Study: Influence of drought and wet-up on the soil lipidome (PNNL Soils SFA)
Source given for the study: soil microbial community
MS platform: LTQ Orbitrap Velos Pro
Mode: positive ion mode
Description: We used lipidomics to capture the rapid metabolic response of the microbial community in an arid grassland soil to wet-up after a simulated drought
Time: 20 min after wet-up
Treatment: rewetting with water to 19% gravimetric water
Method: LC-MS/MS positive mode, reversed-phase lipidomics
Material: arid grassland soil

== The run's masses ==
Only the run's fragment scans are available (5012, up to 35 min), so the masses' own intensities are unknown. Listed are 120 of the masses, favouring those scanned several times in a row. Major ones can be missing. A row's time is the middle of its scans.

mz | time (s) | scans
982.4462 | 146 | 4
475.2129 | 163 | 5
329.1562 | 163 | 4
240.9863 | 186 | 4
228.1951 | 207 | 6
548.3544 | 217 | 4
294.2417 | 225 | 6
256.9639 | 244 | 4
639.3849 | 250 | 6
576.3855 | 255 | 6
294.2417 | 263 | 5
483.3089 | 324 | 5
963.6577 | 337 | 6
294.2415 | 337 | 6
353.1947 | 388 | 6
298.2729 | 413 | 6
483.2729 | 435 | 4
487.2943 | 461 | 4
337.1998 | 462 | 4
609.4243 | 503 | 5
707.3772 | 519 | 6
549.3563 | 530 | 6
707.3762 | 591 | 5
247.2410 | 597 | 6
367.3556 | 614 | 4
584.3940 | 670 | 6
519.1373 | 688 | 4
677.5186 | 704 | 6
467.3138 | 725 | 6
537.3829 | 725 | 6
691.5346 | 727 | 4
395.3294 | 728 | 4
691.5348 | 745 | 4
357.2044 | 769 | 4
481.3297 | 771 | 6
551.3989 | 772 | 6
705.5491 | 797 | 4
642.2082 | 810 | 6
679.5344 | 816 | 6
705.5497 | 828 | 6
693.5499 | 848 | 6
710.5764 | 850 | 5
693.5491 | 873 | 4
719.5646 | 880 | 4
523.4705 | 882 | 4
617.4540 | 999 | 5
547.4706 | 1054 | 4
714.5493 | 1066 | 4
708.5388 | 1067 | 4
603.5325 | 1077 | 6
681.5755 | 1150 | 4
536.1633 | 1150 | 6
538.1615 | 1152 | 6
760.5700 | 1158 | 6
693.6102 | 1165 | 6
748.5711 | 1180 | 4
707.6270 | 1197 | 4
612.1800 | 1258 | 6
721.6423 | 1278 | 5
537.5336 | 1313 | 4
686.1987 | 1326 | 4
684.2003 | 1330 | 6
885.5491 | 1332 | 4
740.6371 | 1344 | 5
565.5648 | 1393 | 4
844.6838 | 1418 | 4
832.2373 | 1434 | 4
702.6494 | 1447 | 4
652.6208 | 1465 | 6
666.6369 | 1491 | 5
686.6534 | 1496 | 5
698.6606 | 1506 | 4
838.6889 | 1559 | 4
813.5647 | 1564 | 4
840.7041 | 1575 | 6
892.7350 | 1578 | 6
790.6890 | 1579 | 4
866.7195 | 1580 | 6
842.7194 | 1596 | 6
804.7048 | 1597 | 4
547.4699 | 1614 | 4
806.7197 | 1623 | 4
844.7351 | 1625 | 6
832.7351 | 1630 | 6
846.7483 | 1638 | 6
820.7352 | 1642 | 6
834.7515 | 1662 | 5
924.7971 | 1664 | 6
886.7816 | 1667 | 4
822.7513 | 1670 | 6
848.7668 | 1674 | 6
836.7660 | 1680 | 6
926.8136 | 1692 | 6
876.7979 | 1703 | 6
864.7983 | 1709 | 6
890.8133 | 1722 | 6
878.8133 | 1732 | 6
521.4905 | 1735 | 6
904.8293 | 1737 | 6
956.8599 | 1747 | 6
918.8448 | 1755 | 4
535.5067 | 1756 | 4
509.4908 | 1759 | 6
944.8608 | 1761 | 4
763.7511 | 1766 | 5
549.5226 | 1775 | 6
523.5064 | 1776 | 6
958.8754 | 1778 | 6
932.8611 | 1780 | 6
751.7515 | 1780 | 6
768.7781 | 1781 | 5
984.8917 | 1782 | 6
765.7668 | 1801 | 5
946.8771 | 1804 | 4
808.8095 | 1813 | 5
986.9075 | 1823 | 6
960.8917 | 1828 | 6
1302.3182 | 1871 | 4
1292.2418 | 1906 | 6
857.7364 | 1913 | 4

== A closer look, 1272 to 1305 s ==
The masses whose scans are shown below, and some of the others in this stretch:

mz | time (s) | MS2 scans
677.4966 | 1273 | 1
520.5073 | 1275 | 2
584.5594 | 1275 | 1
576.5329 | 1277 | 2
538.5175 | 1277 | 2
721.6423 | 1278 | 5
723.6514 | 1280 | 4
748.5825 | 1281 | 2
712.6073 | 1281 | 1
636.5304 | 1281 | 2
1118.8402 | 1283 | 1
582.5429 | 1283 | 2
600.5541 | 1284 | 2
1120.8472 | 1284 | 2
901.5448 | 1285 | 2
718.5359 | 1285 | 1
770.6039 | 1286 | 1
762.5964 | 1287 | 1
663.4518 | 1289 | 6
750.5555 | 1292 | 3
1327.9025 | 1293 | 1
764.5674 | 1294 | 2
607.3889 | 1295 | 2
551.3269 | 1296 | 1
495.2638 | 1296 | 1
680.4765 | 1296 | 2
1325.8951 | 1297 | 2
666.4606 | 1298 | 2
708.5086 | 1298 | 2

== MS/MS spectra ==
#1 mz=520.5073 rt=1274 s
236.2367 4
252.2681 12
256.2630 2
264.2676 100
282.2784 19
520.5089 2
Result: The ion is C34H66NO2+. (p = 1.00). Class: Sphingolipids.
Peak formulas, by exact mass:
  m/z 520.5089 precursor
  m/z 282.2784 C18H36NO+
  m/z 264.2676 C18H34N+
  m/z 252.2681 C17H34N+
  m/z 236.2367 C16H30N+

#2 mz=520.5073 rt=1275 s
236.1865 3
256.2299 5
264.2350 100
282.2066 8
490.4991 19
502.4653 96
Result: The ion is C34H66NO2+. A better scan would help confirm this. Much of the strong signal is not assigned to this ion.

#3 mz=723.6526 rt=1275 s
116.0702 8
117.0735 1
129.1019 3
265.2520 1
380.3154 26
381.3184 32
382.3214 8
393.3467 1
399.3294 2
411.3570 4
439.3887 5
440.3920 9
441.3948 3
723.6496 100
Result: By mass alone: 129.1019 C6H13N2O+, 116.0702 C5H10NO2+. No confident formula. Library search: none.

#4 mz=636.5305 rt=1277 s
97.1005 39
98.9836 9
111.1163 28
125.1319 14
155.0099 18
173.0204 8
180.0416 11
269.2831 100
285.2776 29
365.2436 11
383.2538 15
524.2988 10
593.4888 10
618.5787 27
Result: [M+H]+ of PE O-30:0, C35H74NO6P. (p = 0.90).
Peak formulas, by exact mass:
  m/z 593.4888 C33H70O6P+
  m/z 383.2538 C18H40O6P+
  m/z 365.2436 C18H38O5P+
  m/z 285.2776 C18H37O2+
  m/z 269.2831 C18H37O+
  m/z 180.0416 C5H11NO4P+
  m/z 173.0204 C3H10O6P+
  m/z 155.0099 C3H8O5P+
  m/z 125.1319 C9H17+
  m/z 111.1163 C8H15+
  m/z 98.9836 H4O4P+
  m/z 97.1005 C7H13+

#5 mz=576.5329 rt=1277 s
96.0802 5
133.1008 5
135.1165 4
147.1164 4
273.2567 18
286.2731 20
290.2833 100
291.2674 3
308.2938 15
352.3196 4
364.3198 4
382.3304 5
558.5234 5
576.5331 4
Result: Probably Cer 37:3;O2, C37H69NO3, as [M+H]+. (p = 0.86).
Peak formulas, by exact mass:
  m/z 576.5331 precursor
  m/z 558.5234 C37H68NO2+
  m/z 382.3304 C23H44NO3+
  m/z 308.2938 C20H38NO+
  m/z 290.2833 C20H36N+
  m/z 286.2731 C17H36NO2+
  m/z 273.2567 C20H33+
  m/z 147.1164 C11H15+
  m/z 133.1008 C10H13+
  m/z 96.0802 C6H10N+

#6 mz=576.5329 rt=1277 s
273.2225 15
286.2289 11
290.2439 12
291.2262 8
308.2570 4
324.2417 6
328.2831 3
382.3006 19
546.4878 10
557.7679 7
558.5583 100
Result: The ion is C37H70NO3+. A better scan would help confirm this. Much of the strong signal is not assigned to this ion.

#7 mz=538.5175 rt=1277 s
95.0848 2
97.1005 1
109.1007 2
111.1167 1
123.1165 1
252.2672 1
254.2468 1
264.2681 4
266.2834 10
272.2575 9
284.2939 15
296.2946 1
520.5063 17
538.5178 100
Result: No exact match. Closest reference: Cer 34:0;O3 ([M+H]+ 556.5299), shifted by -18.0106 (-H2O). That gives C34H68NO3+. Likely change: water lost: an anhydro form, or an in-source dehydration ion of the same compound. The formula is firmer than the structure.
Peak formulas, by exact mass:
  m/z 538.5178 precursor
  m/z 520.5063 C34H66NO2+
  m/z 284.2939 C18H38NO+
  m/z 272.2575 C16H34NO2+
  m/z 266.2834 C18H36N+
  m/z 254.2468 C16H32NO+
  m/z 123.1165 C9H15+
  m/z 111.1167 C8H15+
  m/z 109.1007 C8H13+
  m/z 97.1005 C7H13+
  m/z 95.0848 C7H11+

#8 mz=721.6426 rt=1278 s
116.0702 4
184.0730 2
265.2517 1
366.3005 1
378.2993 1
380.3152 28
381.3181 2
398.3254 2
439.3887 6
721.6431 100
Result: Formula candidates: C44H85N2O5+, score 0.55. Under C44H85N2O5+: fragments: 439.3887 C26H51N2O3+, 398.3254 C23H44NO4+, 380.3152 C23H42NO3+, 265.2517 C18H33O+, 116.0702 C5H10NO2+. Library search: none.

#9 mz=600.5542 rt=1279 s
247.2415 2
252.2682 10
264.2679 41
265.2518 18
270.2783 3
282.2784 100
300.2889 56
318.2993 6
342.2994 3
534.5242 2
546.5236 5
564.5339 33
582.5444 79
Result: C36H74NO5+; most likely C36H73NO5 as [M+H]+. No structure assigned. (p = 0.99).
Peak formulas, by exact mass:
  m/z 582.5444 C36H72NO4+
  m/z 564.5339 C36H70NO3+
  m/z 546.5236 C36H68NO2+
  m/z 318.2993 C18H40NO3+
  m/z 300.2889 C18H38NO2+
  m/z 282.2784 C18H36NO+
  m/z 265.2518 C18H33O+
  m/z 264.2679 C18H34N+
  m/z 252.2682 C17H34N+

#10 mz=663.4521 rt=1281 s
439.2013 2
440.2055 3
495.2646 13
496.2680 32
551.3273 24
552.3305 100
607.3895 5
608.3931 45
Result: C42H64O4P+; most likely C42H63O4P as [M+H]+. No structure assigned. Much of the strong signal is not assigned to this ion.

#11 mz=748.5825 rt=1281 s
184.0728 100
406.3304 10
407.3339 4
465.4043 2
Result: phosphatidylcholine; PC 33:0; C41H82NO8P; [M+H]+. Only the total of carbons and double bonds is known.
Peak formulas, by exact mass:
  m/z 406.3304 C25H44NO3+
  m/z 184.0728 C5H15NO4P+

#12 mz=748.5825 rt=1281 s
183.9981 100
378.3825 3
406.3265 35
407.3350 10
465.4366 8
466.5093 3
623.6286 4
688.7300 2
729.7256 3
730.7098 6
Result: The ion is C41H83NO8P+. A better scan would help confirm this.

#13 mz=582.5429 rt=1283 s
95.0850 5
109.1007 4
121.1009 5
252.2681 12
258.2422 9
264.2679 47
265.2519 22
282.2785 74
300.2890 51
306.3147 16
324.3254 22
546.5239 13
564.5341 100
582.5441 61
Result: Comes out with scan 9, and the two masses fit one molecule, C36H73NO5, as [M+H]+ there and [M+H-H2O]+ here. The ion is then C36H72NO4+.
Peak formulas, by exact mass:
  m/z 582.5441 precursor
  m/z 564.5341 C36H70NO3+
  m/z 546.5239 C36H68NO2+
  m/z 324.3254 C21H42NO+
  m/z 306.3147 C21H40N+
  m/z 300.2890 C18H38NO2+
  m/z 282.2785 C18H36NO+
  m/z 265.2519 C18H33O+
  m/z 264.2679 C18H34N+
  m/z 258.2422 C15H32NO2+
  m/z 252.2681 C17H34N+
  m/z 121.1009 C9H13+
  m/z 109.1007 C8H13+
  m/z 95.0850 C7H11+

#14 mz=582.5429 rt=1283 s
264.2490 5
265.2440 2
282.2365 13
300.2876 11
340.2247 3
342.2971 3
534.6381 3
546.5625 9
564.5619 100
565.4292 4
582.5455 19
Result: Comes out with scan 9, and the two masses fit one molecule, C36H73NO5, as [M+H]+ there and [M+H-H2O]+ here. The ion is then C36H72NO4+.

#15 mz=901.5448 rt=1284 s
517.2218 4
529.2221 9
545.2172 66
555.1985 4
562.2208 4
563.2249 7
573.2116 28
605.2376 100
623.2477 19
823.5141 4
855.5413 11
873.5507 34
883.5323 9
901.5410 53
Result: Tentative composition C55H73N4O7+. (p = 0.64).
Ranked candidates for C55H72N4O7 [M+H]+:
  C=Cc1c(C)c2cc3nc(c4c5[nH]c(cc6nc(cc1[nH]2)C(C=O)=C6CC)c(C)c5C(=O)C4(O)C(=O)OC)C(CCC(=O)OCC=C(C)CCCC(C)CCCC(C)CCCC(C)C)C3C 0.43
  something else 0.57
Peak formulas, by exact mass:
  m/z 901.5410 precursor
  m/z 883.5323 C55H71N4O6+
  m/z 873.5507 C54H73N4O6+
  m/z 855.5413 C54H71N4O5+
  m/z 623.2477 C35H35N4O7+
  m/z 605.2376 C35H33N4O6+
  m/z 573.2116 C34H29N4O5+
  m/z 563.2249 C33H31N4O5+
  m/z 545.2172 C33H29N4O4+

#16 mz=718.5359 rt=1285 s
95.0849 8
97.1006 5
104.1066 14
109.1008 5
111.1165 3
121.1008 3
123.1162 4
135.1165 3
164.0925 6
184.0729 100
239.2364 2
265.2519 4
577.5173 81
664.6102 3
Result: The ion is C39H77NO8P+. (p = 1.00). Class: Glycerophospholipids.
Peak formulas, by exact mass:
  m/z 577.5173 C37H69O4+
  m/z 184.0729 C5H15NO4P+
  m/z 123.1162 C9H15+
  m/z 109.1008 C8H13+
  m/z 104.1066 C5H14NO+
  m/z 97.1006 C7H13+
  m/z 95.0849 C7H11+

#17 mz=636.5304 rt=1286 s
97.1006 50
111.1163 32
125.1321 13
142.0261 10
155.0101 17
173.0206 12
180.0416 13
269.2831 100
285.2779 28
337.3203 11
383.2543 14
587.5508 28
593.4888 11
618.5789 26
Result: [M+H]+ of PE O-30:0, C35H74NO6P. (p = 0.90).
Peak formulas, by exact mass:
  m/z 593.4888 C33H70O6P+
  m/z 383.2543 C18H40O6P+
  m/z 285.2779 C18H37O2+
  m/z 269.2831 C18H37O+
  m/z 180.0416 C5H11NO4P+
  m/z 173.0206 C3H10O6P+
  m/z 155.0101 C3H8O5P+
  m/z 142.0261 C2H9NO4P+
  m/z 125.1321 C9H17+
  m/z 111.1163 C8H15+
  m/z 97.1006 C7H13+

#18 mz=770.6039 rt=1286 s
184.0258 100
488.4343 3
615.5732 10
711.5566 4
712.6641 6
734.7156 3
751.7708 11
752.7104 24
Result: Tentative composition C44H85NO7P+.

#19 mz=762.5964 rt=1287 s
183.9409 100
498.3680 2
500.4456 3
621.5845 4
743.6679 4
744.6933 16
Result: Tentative composition C42H85NO8P+. A better scan would help confirm this.

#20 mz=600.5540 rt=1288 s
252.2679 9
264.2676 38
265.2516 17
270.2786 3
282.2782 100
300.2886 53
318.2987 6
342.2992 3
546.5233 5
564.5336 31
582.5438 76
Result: C36H74NO5+; most likely C36H73NO5 as [M+H]+. No structure assigned. (p = 0.99).
Peak formulas, by exact mass:
  m/z 582.5438 C36H72NO4+
  m/z 564.5336 C36H70NO3+
  m/z 546.5233 C36H68NO2+
  m/z 318.2987 C18H40NO3+
  m/z 300.2886 C18H38NO2+
  m/z 282.2782 C18H36NO+
  m/z 265.2516 C18H33O+
  m/z 264.2676 C18H34N+
  m/z 252.2679 C17H34N+

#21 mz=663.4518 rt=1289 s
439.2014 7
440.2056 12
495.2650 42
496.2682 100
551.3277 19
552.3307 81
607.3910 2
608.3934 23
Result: The ion is C42H64O4P+. Much of the strong signal is not assigned to this ion.

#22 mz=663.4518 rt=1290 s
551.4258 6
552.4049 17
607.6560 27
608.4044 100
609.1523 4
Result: The ion is C42H64O4P+. A better scan would help confirm this.

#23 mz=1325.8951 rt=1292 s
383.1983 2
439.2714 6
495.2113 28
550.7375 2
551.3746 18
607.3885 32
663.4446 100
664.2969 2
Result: Tentative composition C84H127O8P2+. Another ion of the same compound would help confirm this. Much of the strong signal is not assigned to this ion.

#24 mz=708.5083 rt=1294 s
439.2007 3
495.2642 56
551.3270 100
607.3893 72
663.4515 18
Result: Mass differences fit C2H7N to 663.4515. Formula candidates: C44H71NO4P+, score 0.12. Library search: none.

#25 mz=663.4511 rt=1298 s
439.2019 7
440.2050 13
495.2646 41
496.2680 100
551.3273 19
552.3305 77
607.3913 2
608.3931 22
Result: The ion is C42H64O4P+. Much of the strong signal is not assigned to this ion.

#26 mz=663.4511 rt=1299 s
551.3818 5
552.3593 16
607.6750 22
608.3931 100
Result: Tentative composition C42H64O4P+. A better scan would help confirm this.

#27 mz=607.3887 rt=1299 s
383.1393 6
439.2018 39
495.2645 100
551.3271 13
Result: C38H56O4P+; most likely C38H55O4P as [M+H]+. No structure assigned. (p = 0.88). Class: Organic phosphoric acids and derivatives.
Ranked candidates for C38H55O4P [M+H]+:
  CC(C)(C)c1ccc(OP(=O)(Oc2ccc(C(C)(C)C)cc2C(C)(C)C)Oc2ccc(C(C)(C)C)cc2C(C)(C)C)cc1 (in silico) 0.16
  (2-tert-butylphenyl) bis(2,4-ditert-butylphenyl) phosphate, CC(C)(C)c1ccc(OP(=O)(Oc2ccccc2C(C)(C)C)Oc2ccc(C(C)(C)C)cc2C(C)(C)C)c(C(C)(C)C)c1 0.04
  something else 0.80
Peak formulas, by exact mass:
  m/z 551.3271 C34H48O4P+
  m/z 495.2645 C30H40O4P+
  m/z 439.2018 C26H32O4P+
  m/z 383.1393 C22H24O4P+

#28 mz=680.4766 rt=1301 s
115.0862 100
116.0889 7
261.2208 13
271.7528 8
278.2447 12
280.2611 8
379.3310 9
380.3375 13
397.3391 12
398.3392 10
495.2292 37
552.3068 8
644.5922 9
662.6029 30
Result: Tentative composition C42H67NO4P+. Another ion of the same compound would help confirm this. Much of the strong signal is not assigned to this ion.

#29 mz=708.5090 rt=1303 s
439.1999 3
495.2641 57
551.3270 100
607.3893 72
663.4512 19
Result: Mass differences fit C2H7N to 663.4512. Formula candidates: C44H71NO4P+, score 0.10. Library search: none.

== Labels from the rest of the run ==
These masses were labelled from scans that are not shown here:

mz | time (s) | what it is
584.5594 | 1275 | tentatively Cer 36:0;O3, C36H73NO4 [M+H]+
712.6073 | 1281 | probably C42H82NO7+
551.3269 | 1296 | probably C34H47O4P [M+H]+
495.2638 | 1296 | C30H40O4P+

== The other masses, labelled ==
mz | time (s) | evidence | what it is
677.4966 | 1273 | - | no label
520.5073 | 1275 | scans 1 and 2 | C34H66NO2+
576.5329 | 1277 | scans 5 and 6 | likely Cer 37:3;O2, C37H69NO3 [M+H]+
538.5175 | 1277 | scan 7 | C34H68NO3+
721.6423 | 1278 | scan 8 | no label
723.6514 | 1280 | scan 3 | no label
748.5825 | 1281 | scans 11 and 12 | PC 33:0, C41H82NO8P [M+H]+
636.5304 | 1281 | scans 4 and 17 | PE O-30:0, C35H74NO6P [M+H]+
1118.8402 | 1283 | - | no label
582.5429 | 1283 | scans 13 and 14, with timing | probably [M+H-H2O]+ of the molecule that gives 600.5541 (C36H73NO5)
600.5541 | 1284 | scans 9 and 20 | probably C36H73NO5 [M+H]+
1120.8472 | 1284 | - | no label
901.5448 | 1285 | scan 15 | tentatively C55H73N4O7+
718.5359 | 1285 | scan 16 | C39H77NO8P+
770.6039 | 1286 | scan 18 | tentatively C44H85NO7P+
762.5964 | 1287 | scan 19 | tentatively C42H85NO8P+
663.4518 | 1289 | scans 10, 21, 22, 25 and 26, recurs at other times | probably C42H63O4P [M+H]+ (the spectrum may be mixed) (perhaps background, or a peak's tail)
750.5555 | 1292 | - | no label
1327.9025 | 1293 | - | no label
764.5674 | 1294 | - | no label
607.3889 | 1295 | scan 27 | probably C38H55O4P [M+H]+
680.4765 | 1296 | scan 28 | tentatively C42H67NO4P+ (the spectrum may be mixed)
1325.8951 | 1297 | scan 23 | tentatively C84H127O8P2+ (the spectrum may be mixed)
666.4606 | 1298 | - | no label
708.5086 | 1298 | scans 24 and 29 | no label

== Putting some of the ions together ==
- At 1284 s, 2 masses probably come from one molecule, C36H73NO5: 600.5541 [M+H]+ and 582.5429 [M+H-H2O]+.